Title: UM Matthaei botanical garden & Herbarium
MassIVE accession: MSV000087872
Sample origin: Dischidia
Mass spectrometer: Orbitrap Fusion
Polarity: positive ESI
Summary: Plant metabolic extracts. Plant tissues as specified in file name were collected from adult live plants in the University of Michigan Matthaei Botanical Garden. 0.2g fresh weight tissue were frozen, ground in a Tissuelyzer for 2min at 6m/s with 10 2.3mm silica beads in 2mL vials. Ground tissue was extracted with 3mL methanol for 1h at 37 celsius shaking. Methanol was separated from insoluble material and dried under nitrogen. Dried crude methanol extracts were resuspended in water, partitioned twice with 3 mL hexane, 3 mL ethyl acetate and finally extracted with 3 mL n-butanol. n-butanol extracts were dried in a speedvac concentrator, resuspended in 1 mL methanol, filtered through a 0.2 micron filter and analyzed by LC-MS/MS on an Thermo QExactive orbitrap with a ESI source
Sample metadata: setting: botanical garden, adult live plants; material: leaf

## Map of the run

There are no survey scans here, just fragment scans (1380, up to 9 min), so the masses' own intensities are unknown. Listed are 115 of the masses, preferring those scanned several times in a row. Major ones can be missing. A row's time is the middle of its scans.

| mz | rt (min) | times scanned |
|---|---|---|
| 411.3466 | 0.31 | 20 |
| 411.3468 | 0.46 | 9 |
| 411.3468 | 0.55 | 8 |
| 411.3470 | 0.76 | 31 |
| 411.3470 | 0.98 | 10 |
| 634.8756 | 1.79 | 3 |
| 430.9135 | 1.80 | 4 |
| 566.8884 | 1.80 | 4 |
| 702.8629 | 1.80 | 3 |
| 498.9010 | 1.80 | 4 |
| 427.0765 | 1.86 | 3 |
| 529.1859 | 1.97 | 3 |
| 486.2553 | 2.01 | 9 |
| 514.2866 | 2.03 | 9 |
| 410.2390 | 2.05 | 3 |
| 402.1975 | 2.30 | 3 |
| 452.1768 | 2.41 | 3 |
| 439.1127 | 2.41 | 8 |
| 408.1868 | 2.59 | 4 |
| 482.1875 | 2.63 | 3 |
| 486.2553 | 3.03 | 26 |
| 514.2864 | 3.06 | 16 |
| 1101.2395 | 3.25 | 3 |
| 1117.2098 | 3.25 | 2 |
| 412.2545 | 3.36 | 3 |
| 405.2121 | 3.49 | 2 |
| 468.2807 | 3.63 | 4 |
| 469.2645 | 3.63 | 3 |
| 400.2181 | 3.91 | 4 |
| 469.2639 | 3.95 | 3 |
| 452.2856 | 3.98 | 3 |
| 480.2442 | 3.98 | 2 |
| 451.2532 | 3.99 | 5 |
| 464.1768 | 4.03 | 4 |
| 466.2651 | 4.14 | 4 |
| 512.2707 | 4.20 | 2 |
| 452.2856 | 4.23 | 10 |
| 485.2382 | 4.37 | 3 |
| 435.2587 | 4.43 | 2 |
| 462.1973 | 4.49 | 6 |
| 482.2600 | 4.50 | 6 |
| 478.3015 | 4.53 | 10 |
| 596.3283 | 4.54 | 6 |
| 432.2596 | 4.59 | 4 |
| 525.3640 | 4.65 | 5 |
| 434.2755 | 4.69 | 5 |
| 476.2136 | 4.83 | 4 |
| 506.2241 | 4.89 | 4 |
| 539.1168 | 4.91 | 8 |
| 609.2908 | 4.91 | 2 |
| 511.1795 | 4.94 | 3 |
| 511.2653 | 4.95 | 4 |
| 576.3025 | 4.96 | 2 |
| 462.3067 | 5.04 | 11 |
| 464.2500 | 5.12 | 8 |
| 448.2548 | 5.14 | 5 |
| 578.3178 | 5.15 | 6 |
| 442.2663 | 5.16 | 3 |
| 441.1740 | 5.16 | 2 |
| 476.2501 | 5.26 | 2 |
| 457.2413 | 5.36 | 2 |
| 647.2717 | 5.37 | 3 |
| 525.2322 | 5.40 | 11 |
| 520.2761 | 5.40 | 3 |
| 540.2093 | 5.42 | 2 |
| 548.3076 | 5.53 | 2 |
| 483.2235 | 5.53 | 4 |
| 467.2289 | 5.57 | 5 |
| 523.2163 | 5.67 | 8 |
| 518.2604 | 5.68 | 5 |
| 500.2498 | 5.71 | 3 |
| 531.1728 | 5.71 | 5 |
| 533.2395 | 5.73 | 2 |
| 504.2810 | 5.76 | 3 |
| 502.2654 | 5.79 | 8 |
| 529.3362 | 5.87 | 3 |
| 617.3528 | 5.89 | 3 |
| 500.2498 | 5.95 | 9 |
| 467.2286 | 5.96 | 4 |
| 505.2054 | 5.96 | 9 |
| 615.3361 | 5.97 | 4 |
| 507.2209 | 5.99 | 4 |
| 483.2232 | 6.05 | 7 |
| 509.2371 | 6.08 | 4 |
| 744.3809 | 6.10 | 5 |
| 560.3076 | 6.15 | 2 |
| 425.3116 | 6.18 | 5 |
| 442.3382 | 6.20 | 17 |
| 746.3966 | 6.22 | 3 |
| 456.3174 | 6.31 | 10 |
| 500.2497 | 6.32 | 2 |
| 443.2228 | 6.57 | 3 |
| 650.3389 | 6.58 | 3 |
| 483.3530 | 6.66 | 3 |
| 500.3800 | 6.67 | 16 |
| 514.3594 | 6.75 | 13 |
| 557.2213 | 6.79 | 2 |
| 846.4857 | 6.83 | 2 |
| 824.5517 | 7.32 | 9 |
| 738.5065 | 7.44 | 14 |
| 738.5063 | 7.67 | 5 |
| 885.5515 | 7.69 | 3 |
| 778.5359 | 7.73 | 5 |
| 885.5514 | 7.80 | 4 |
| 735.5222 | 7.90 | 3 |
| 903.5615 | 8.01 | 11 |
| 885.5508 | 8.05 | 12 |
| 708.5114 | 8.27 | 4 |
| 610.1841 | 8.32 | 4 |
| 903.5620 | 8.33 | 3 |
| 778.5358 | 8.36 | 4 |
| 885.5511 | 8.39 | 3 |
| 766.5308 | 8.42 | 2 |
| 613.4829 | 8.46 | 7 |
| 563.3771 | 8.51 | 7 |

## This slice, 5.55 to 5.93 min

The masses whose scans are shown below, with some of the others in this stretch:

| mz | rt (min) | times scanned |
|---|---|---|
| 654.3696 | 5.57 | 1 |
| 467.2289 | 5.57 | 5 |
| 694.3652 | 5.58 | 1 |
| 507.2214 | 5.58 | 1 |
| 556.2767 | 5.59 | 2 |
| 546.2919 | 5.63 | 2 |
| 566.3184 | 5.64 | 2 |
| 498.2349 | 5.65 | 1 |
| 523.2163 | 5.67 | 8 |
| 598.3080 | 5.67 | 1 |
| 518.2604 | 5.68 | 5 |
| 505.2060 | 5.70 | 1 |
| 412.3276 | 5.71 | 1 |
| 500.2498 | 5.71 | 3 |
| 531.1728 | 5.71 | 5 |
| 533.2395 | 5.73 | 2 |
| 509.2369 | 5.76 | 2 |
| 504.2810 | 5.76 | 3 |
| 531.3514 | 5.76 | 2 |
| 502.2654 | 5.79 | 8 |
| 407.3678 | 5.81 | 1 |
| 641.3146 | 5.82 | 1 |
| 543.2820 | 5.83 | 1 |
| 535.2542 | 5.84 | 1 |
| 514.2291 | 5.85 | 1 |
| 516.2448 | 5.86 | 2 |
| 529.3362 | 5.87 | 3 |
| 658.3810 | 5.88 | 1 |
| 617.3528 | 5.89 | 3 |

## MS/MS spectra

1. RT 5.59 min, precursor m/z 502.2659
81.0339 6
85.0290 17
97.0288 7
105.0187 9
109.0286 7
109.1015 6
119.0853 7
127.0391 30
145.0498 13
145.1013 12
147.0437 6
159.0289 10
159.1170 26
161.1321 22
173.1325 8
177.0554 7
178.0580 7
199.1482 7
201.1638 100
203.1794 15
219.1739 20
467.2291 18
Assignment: C24H40NO10+; most likely C24H36O10 as [M+NH4]+. No structure assigned. Class: Prenol lipids.
Peaks: 467.2291: C24H35O9+ (H2O + NH3 lost); 219.1739: C15H23O+; 203.1794: C15H23+; 201.1638: C15H21+; 199.1482: C15H19+; 177.0554: C10H9O3+; 173.1325: C13H17+; 161.1321: C12H17+; 159.1170: C12H15+; 159.0289: C6H7O5+; 147.0437: C9H7O2+; 145.1013: C11H13+; 145.0498: C6H9O4+; 127.0391: C6H7O3+; 119.0853: C9H11+; 109.1015: C8H13+; 109.0286: C6H5O2+; 105.0187: C3H5O4+; 97.0288: C5H5O2+; 85.0290: C4H5O2+; 81.0339: C5H5O+

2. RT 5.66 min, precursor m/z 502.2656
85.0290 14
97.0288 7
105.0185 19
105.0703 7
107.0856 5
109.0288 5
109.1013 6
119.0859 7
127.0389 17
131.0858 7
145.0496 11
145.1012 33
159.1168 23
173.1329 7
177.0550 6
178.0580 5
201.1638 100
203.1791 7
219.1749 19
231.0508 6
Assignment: C24H40NO10+; most likely C24H36O10 as [M+NH4]+. No structure assigned. Class: Prenol lipids.
Peaks: 231.0508: C9H11O7+; 219.1749: C15H23O+; 203.1791: C15H23+; 201.1638: C15H21+; 177.0550: C10H9O3+; 173.1329: C13H17+; 159.1168: C12H15+; 145.1012: C11H13+; 145.0496: C6H9O4+; 131.0858: C10H11+; 127.0389: C6H7O3+; 119.0859: C9H11+; 109.1013: C8H13+; 109.0288: C6H5O2+; 107.0856: C8H11+; 105.0703: C8H9+; 105.0185: C3H5O4+; 97.0288: C5H5O2+; 85.0290: C4H5O2+

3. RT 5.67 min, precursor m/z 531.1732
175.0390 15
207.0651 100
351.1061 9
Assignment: The ion is C23H31O14+. Class: Cinnamic acids and derivatives.
Peaks: 351.1061: C17H19O8+; 207.0651: C11H11O4+; 175.0390: C10H7O3+

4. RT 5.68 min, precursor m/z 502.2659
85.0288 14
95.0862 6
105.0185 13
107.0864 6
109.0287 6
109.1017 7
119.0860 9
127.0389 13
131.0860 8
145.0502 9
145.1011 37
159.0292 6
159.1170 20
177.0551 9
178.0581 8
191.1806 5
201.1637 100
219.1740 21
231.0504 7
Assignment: C24H40NO10+; most likely C24H36O10 as [M+NH4]+. No structure assigned. Class: Prenol lipids.
Peaks: 231.0504: C9H11O7+; 219.1740: C15H23O+; 201.1637: C15H21+; 191.1806: C14H23+; 177.0551: C10H9O3+; 159.1170: C12H15+; 159.0292: C6H7O5+; 145.1011: C11H13+; 145.0502: C6H9O4+; 131.0860: C10H11+; 127.0389: C6H7O3+; 119.0860: C9H11+; 109.1017: C8H13+; 109.0287: C6H5O2+; 107.0864: C8H11+; 105.0185: C3H5O4+; 95.0862: C7H11+; 85.0288: C4H5O2+

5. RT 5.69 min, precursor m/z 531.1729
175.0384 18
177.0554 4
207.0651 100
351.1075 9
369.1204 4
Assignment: The ion is C23H31O14+. Class: Cinnamic acids and derivatives.
Peaks: 351.1075: C17H19O8+; 207.0651: C11H11O4+; 177.0554: C10H9O3+; 175.0384: C10H7O3+

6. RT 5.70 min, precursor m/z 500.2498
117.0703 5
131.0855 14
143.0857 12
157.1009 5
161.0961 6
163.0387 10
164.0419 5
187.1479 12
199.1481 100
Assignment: C24H38NO10+; most likely C24H34O10 as [M+NH4]+. No structure assigned. Class: Prenol lipids. This scan alone may not settle the call.
Peaks: 199.1481: C15H19+; 187.1479: C14H19+; 163.0387: C9H7O3+; 161.0961: C11H13O+; 157.1009: C12H13+; 143.0857: C11H11+; 131.0855: C10H11+; 117.0703: C9H9+

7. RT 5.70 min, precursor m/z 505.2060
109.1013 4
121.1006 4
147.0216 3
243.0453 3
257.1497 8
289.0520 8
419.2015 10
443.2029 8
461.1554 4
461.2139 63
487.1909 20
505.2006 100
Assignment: Elutes with scan 6, and together they fit one molecule, C24H34O10, as [M+NH4]+ there and [M+Na]+ here. From this scan alone: By mass alone: 121.1006 C9H13+, 109.1013 C8H13+. Formula: undetermined. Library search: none.

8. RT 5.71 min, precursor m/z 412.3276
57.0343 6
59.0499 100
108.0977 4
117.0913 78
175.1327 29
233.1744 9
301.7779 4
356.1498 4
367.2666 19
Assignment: C20H46NO7+; most likely C20H42O7 as [M+NH4]+. No structure assigned. Class: Organooxygen compounds.
Peaks: 175.1327: C9H19O3+; 117.0913: C6H13O2+; 59.0499: C3H7O+; 57.0343: C3H5O+
Possible structures for C20H42O7 [M+NH4]+ (probability): CCOC(C)COC(C)COC(C)COC(C)COC(C)COC(C)CO (0.24); CCOCC(C)OCC(C)OCC(C)OCC(C)OCC(C)OCC(C)O (0.20); none of these (0.56)

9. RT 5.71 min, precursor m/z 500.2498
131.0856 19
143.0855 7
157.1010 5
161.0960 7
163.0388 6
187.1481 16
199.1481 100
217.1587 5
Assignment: C24H38NO10+; most likely C24H34O10 as [M+NH4]+. No structure assigned. Class: Prenol lipids. This scan alone may not settle the call.
Peaks: 217.1587: C15H21O+; 199.1481: C15H19+; 187.1481: C14H19+; 163.0388: C9H7O3+; 161.0960: C11H13O+; 157.1010: C12H13+; 143.0855: C11H11+; 131.0856: C10H11+

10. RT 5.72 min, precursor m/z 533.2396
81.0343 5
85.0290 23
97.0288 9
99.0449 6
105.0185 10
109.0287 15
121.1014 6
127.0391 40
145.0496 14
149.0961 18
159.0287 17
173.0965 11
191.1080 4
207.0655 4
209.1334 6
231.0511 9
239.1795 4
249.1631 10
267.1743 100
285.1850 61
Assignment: C28H37O10+; most likely C28H36O10 as [M+H]+. No structure assigned. Class: Steroids and steroid derivatives.
Peaks: 285.1850: C19H25O2+; 267.1743: C19H23O+; 249.1631: C19H21+; 239.1795: C18H23+; 231.0511: C9H11O7+; 209.1334: C16H17+; 207.0655: C11H11O4+; 173.0965: C12H13O+; 159.0287: C6H7O5+; 149.0961: C10H13O+; 145.0496: C6H9O4+; 127.0391: C6H7O3+; 121.1014: C9H13+; 109.0287: C6H5O2+; 105.0185: C3H5O4+; 99.0449: C5H7O2+; 97.0288: C5H5O2+; 85.0290: C4H5O2+; 81.0343: C5H5O+

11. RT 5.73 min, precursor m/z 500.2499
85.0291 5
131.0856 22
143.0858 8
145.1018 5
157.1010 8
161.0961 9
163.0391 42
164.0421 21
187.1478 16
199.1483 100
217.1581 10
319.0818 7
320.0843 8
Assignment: Tentative composition C24H38NO10+. Another ion of the same compound would help confirm this.
Peaks: 217.1581: C15H21O+; 199.1483: C15H19+; 187.1478: C14H19+; 163.0391: C9H7O3+; 161.0961: C11H13O+; 157.1010: C12H13+; 145.1018: C11H13+; 143.0858: C11H11+; 131.0856: C10H11+; 85.0291: C4H5O2+

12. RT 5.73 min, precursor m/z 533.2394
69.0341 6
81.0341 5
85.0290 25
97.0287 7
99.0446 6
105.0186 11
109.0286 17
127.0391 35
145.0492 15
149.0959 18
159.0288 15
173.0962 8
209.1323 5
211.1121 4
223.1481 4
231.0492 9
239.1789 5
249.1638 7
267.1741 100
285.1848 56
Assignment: Tentative composition C28H37O10+. Class: Steroids and steroid derivatives.
Peaks: 285.1848: C19H25O2+; 267.1741: C19H23O+; 249.1638: C19H21+; 239.1789: C18H23+; 231.0492: C9H11O7+; 223.1481: C17H19+; 211.1121: C15H15O+; 209.1323: C16H17+; 173.0962: C12H13O+; 159.0288: C6H7O5+; 149.0959: C10H13O+; 145.0492: C6H9O4+; 127.0391: C6H7O3+; 109.0286: C6H5O2+; 105.0186: C3H5O4+; 99.0446: C5H7O2+; 97.0287: C5H5O2+; 85.0290: C4H5O2+; 81.0341: C5H5O+; 69.0341: C4H5O+

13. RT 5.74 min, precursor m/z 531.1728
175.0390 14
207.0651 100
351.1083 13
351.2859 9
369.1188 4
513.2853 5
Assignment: The ion is C23H31O14+. Class: Cinnamic acids and derivatives.
Peaks: 369.1188: C17H21O9+; 351.1083: C17H19O8+; 207.0651: C11H11O4+; 175.0390: C10H7O3+

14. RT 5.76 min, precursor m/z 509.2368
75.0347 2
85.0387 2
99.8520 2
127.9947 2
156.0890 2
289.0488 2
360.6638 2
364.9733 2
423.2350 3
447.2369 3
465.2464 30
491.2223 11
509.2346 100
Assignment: C24H38NaO10+; most likely C24H38O10 as [M+Na]+. No structure assigned. This scan alone may not settle the call.
Peaks: 509.2346: C24H38NaO10+ (precursor); 465.2464: C23H38NaO8+ (CO2 lost); 447.2369: C23H36NaO7+ (CH2O3 lost); 423.2350: C21H36NaO7+ (C3H2O3 lost)

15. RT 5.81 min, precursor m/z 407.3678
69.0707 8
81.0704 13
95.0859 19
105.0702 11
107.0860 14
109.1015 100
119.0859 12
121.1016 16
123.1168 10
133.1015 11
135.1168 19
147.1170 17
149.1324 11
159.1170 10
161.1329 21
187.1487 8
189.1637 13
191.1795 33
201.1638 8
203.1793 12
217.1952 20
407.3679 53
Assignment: The ion is C30H47+.
Peaks: 407.3679: C30H47+ (precursor); 217.1952: C16H25+; 203.1793: C15H23+; 201.1638: C15H21+; 191.1795: C14H23+; 189.1637: C14H21+; 187.1487: C14H19+; 161.1329: C12H17+; 159.1170: C12H15+; 149.1324: C11H17+; 147.1170: C11H15+; 135.1168: C10H15+; 133.1015: C10H13+; 123.1168: C9H15+; 121.1016: C9H13+; 119.0859: C9H11+; 109.1015: C8H13+; 107.0860: C8H11+; 105.0702: C8H9+; 95.0859: C7H11+; 81.0704: C6H9+; 69.0707: C5H9+
Possible structures for C30H50O2 [M+H-2H2O]+ (probability): Betulin, C=C(C)C1CCC2(CO)CCC3(C)C(CCC4C5(C)CCC(O)C(C)(C)C5CCC43C)C12 (0.13); none of these (0.87)

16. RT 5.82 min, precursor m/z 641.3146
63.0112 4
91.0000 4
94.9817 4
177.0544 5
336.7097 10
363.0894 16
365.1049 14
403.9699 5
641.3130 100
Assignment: Tentative composition C30H50NaO13+.
Peaks: 641.3130: C30H50NaO13+ (precursor); 365.1049: C12H22NaO11+; 363.0894: C12H20NaO11+; 177.0544: C10H9O3+
Possible structures for C30H50O13 [M+Na]+ (probability): CC(C=CCC=CCC=CCCCCCCCC(=O)O)OC1OC(CO)C(O)C(O)C1OC1OC(CO)C(O)C(O)C1O (0.20); none of these (0.80)

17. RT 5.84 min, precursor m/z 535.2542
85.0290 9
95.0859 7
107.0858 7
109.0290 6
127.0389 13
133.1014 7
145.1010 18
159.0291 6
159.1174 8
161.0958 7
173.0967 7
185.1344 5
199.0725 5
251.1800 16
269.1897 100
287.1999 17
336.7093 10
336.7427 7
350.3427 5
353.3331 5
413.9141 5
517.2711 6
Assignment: The ion is C28H39O10+.
Peaks: 287.1999: C19H27O2+; 269.1897: C19H25O+; 251.1800: C19H23+; 173.0967: C12H13O+; 161.0958: C11H13O+; 159.1174: C12H15+; 159.0291: C6H7O5+; 145.1010: C11H13+; 133.1014: C10H13+; 127.0389: C6H7O3+; 109.0290: C6H5O2+; 107.0858: C8H11+; 95.0859: C7H11+; 85.0290: C4H5O2+

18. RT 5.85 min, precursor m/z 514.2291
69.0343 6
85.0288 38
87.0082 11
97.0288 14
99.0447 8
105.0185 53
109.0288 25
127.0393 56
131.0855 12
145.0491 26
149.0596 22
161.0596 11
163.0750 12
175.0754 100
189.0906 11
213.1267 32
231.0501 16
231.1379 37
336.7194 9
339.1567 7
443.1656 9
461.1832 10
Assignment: Tentative composition C24H36NO11+.
Peaks: 461.1832: C24H29O9+ (2 H2O + NH3 lost); 231.1379: C15H19O2+; 231.0501: C9H11O7+; 213.1267: C15H17O+; 189.0906: C12H13O2+; 175.0754: C11H11O2+; 163.0750: C10H11O2+; 161.0596: C10H9O2+; 149.0596: C9H9O2+; 145.0491: C6H9O4+; 131.0855: C10H11+; 127.0393: C6H7O3+; 109.0288: C6H5O2+; 105.0185: C3H5O4+; 99.0447: C5H7O2+; 97.0288: C5H5O2+; 87.0082: C3H3O3+; 85.0288: C4H5O2+; 69.0343: C4H5O+

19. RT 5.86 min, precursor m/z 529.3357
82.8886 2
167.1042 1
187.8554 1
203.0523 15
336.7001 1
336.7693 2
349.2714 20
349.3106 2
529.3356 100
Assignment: Tentative composition C26H50NaO9+.
Peaks: 529.3356: C26H50NaO9+ (precursor); 349.3106: C23H41O2+; 349.2714: C20H38NaO3+; 203.0523: C6H12NaO6+; 167.1042: C8H16NaO2+

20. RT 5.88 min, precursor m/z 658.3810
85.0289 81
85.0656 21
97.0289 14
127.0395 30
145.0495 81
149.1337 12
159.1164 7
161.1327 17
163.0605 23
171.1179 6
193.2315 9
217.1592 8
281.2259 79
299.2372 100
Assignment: Tentatively CC(=O)C1CCC2C3CC=C4CC(OC5OC(CO)C(O)C(O)C5OC5OC(CO)C(O)C(O)C5O)CCC4(C)C3CCC12C or a related isomer (C33H52O12, [M+NH4]+). Class: Steroids and steroid derivatives.
Peaks: 299.2372: C21H31O+; 281.2259: C21H29+; 217.1592: C15H21O+; 171.1179: C13H15+; 163.0605: C6H11O5+; 161.1327: C12H17+; 159.1164: C12H15+; 145.0495: C6H9O4+; 127.0395: C6H7O3+; 97.0289: C5H5O2+; 85.0656: C5H9O+; 85.0289: C4H5O2+
Possible structures for C33H52O12 [M+NH4]+ (probability): CC(=O)C1CCC2C3CC=C4CC(OC5OC(CO)C(O)C(O)C5OC5OC(CO)C(O)C(O)C5O)CCC4(C)C3CCC12C (0.10); CC(=O)C1CCC2C3CC=C4CC(OC5OC(COC6OC(CO)C(O)C(O)C6O)C(O)C(O)C5O)CCC4(C)C3CCC12C (0.07); CC(=O)C1CCC2C3CC=C4CC(OC5OC(CO)C(OC6OC(CO)C(O)C(O)C6O)C(O)C5O)CCC4(C)C3CCC12C (in silico) (0.03); none of these (0.80)

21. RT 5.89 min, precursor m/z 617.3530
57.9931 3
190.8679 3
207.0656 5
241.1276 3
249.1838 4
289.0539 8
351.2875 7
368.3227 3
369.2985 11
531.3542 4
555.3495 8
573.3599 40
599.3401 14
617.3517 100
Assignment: C29H54NaO12+; most likely C29H54O12 as [M+Na]+. No structure assigned.
Peaks: 617.3517: C29H54NaO12+ (precursor); 599.3401: C29H52NaO11+ (H2O lost); 573.3599: C28H54NaO10+ (CO2 lost); 555.3495: C28H52NaO9+ (CH2O3 lost); 531.3542: C28H51O9+ (CH3NaO3 lost); 351.2875: C20H40NaO3+; 289.0539: C9H14NaO9+; 249.1838: C14H26NaO2+; 241.1276: C9H21O7+; 207.0656: C11H11O4+

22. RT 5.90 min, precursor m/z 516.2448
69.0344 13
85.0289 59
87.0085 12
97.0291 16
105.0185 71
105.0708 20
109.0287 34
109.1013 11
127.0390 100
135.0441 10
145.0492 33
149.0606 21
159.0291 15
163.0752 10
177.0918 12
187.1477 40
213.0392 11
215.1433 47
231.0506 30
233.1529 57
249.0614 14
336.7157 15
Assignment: C24H38NO11+; most likely C24H34O11 as [M+NH4]+. No structure assigned.
Peaks: 249.0614: C9H13O8+; 233.1529: C15H21O2+; 231.0506: C9H11O7+; 215.1433: C15H19O+; 213.0392: C9H9O6+; 187.1477: C14H19+; 177.0918: C11H13O2+; 163.0752: C10H11O2+; 159.0291: C6H7O5+; 149.0606: C9H9O2+; 145.0492: C6H9O4+; 135.0441: C8H7O2+; 127.0390: C6H7O3+; 109.1013: C8H13+; 109.0287: C6H5O2+; 105.0708: C8H9+; 105.0185: C3H5O4+; 97.0291: C5H5O2+; 87.0085: C3H3O3+; 85.0289: C4H5O2+; 69.0344: C4H5O+

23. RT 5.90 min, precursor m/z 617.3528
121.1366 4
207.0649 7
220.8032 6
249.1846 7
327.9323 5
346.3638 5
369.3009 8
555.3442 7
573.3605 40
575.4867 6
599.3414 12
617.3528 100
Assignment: C29H54NaO12+; most likely C29H54O12 as [M+Na]+. No structure assigned.
Peaks: 617.3528: C29H54NaO12+ (precursor); 599.3414: C29H52NaO11+ (H2O lost); 573.3605: C28H54NaO10+ (CO2 lost); 369.3009: C22H41O4+; 249.1846: C16H25O2+; 207.0649: C11H11O4+

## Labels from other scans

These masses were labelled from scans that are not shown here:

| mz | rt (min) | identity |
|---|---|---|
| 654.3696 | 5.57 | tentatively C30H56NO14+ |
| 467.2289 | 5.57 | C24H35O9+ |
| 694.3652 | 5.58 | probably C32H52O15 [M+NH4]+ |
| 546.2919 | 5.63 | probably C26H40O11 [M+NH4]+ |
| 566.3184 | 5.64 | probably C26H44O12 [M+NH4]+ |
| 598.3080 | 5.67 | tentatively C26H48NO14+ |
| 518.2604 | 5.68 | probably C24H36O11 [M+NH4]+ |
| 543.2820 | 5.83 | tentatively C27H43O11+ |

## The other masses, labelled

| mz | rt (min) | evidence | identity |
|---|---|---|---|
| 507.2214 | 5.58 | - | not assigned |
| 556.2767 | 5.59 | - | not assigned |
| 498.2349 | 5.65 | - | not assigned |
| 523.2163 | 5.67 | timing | probably [M+Na]+ of the molecule that gives 518.2604 (C24H36O11) |
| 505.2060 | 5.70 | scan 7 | not assigned |
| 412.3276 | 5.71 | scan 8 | probably C20H42O7 [M+NH4]+ |
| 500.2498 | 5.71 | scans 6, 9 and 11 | probably C24H34O10 [M+NH4]+ |
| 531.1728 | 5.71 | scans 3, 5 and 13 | C23H31O14+ |
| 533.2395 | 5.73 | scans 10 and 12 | probably C28H36O10 [M+H]+ |
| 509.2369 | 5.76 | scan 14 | probably C24H38O10 [M+Na]+ |
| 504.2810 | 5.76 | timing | probably [M+NH4]+ of the molecule that gives 509.2369 (C24H38O10) |
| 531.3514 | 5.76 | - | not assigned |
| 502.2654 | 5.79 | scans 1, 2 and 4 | probably C24H36O10 [M+NH4]+ |
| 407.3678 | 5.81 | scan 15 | C30H47+ |
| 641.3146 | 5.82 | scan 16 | tentatively C30H50NaO13+ |
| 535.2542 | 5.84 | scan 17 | C28H39O10+ |
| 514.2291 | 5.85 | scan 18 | tentatively C24H36NO11+ |
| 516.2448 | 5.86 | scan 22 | probably C24H34O11 [M+NH4]+ |
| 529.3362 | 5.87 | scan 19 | tentatively C26H50NaO9+ |
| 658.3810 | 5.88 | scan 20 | tentatively CC(=O)C1CCC2C3CC=C4CC(OC5OC(CO)C(O)C(O)C5OC5OC(CO)C(O)C(O)C5O)CCC4(C)C3CCC12C or an isomer, C33H52O12 [M+NH4]+ |
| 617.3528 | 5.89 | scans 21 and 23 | probably C29H54O12 [M+Na]+ |

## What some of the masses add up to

- At 5.68 min, 2 masses probably come from one molecule, C24H36O11: 518.2604 [M+NH4]+ and 523.2163 [M+Na]+.
- At 5.76 min, 2 masses probably come from one molecule, C24H38O10: 509.2369 [M+Na]+ and 504.2810 [M+NH4]+.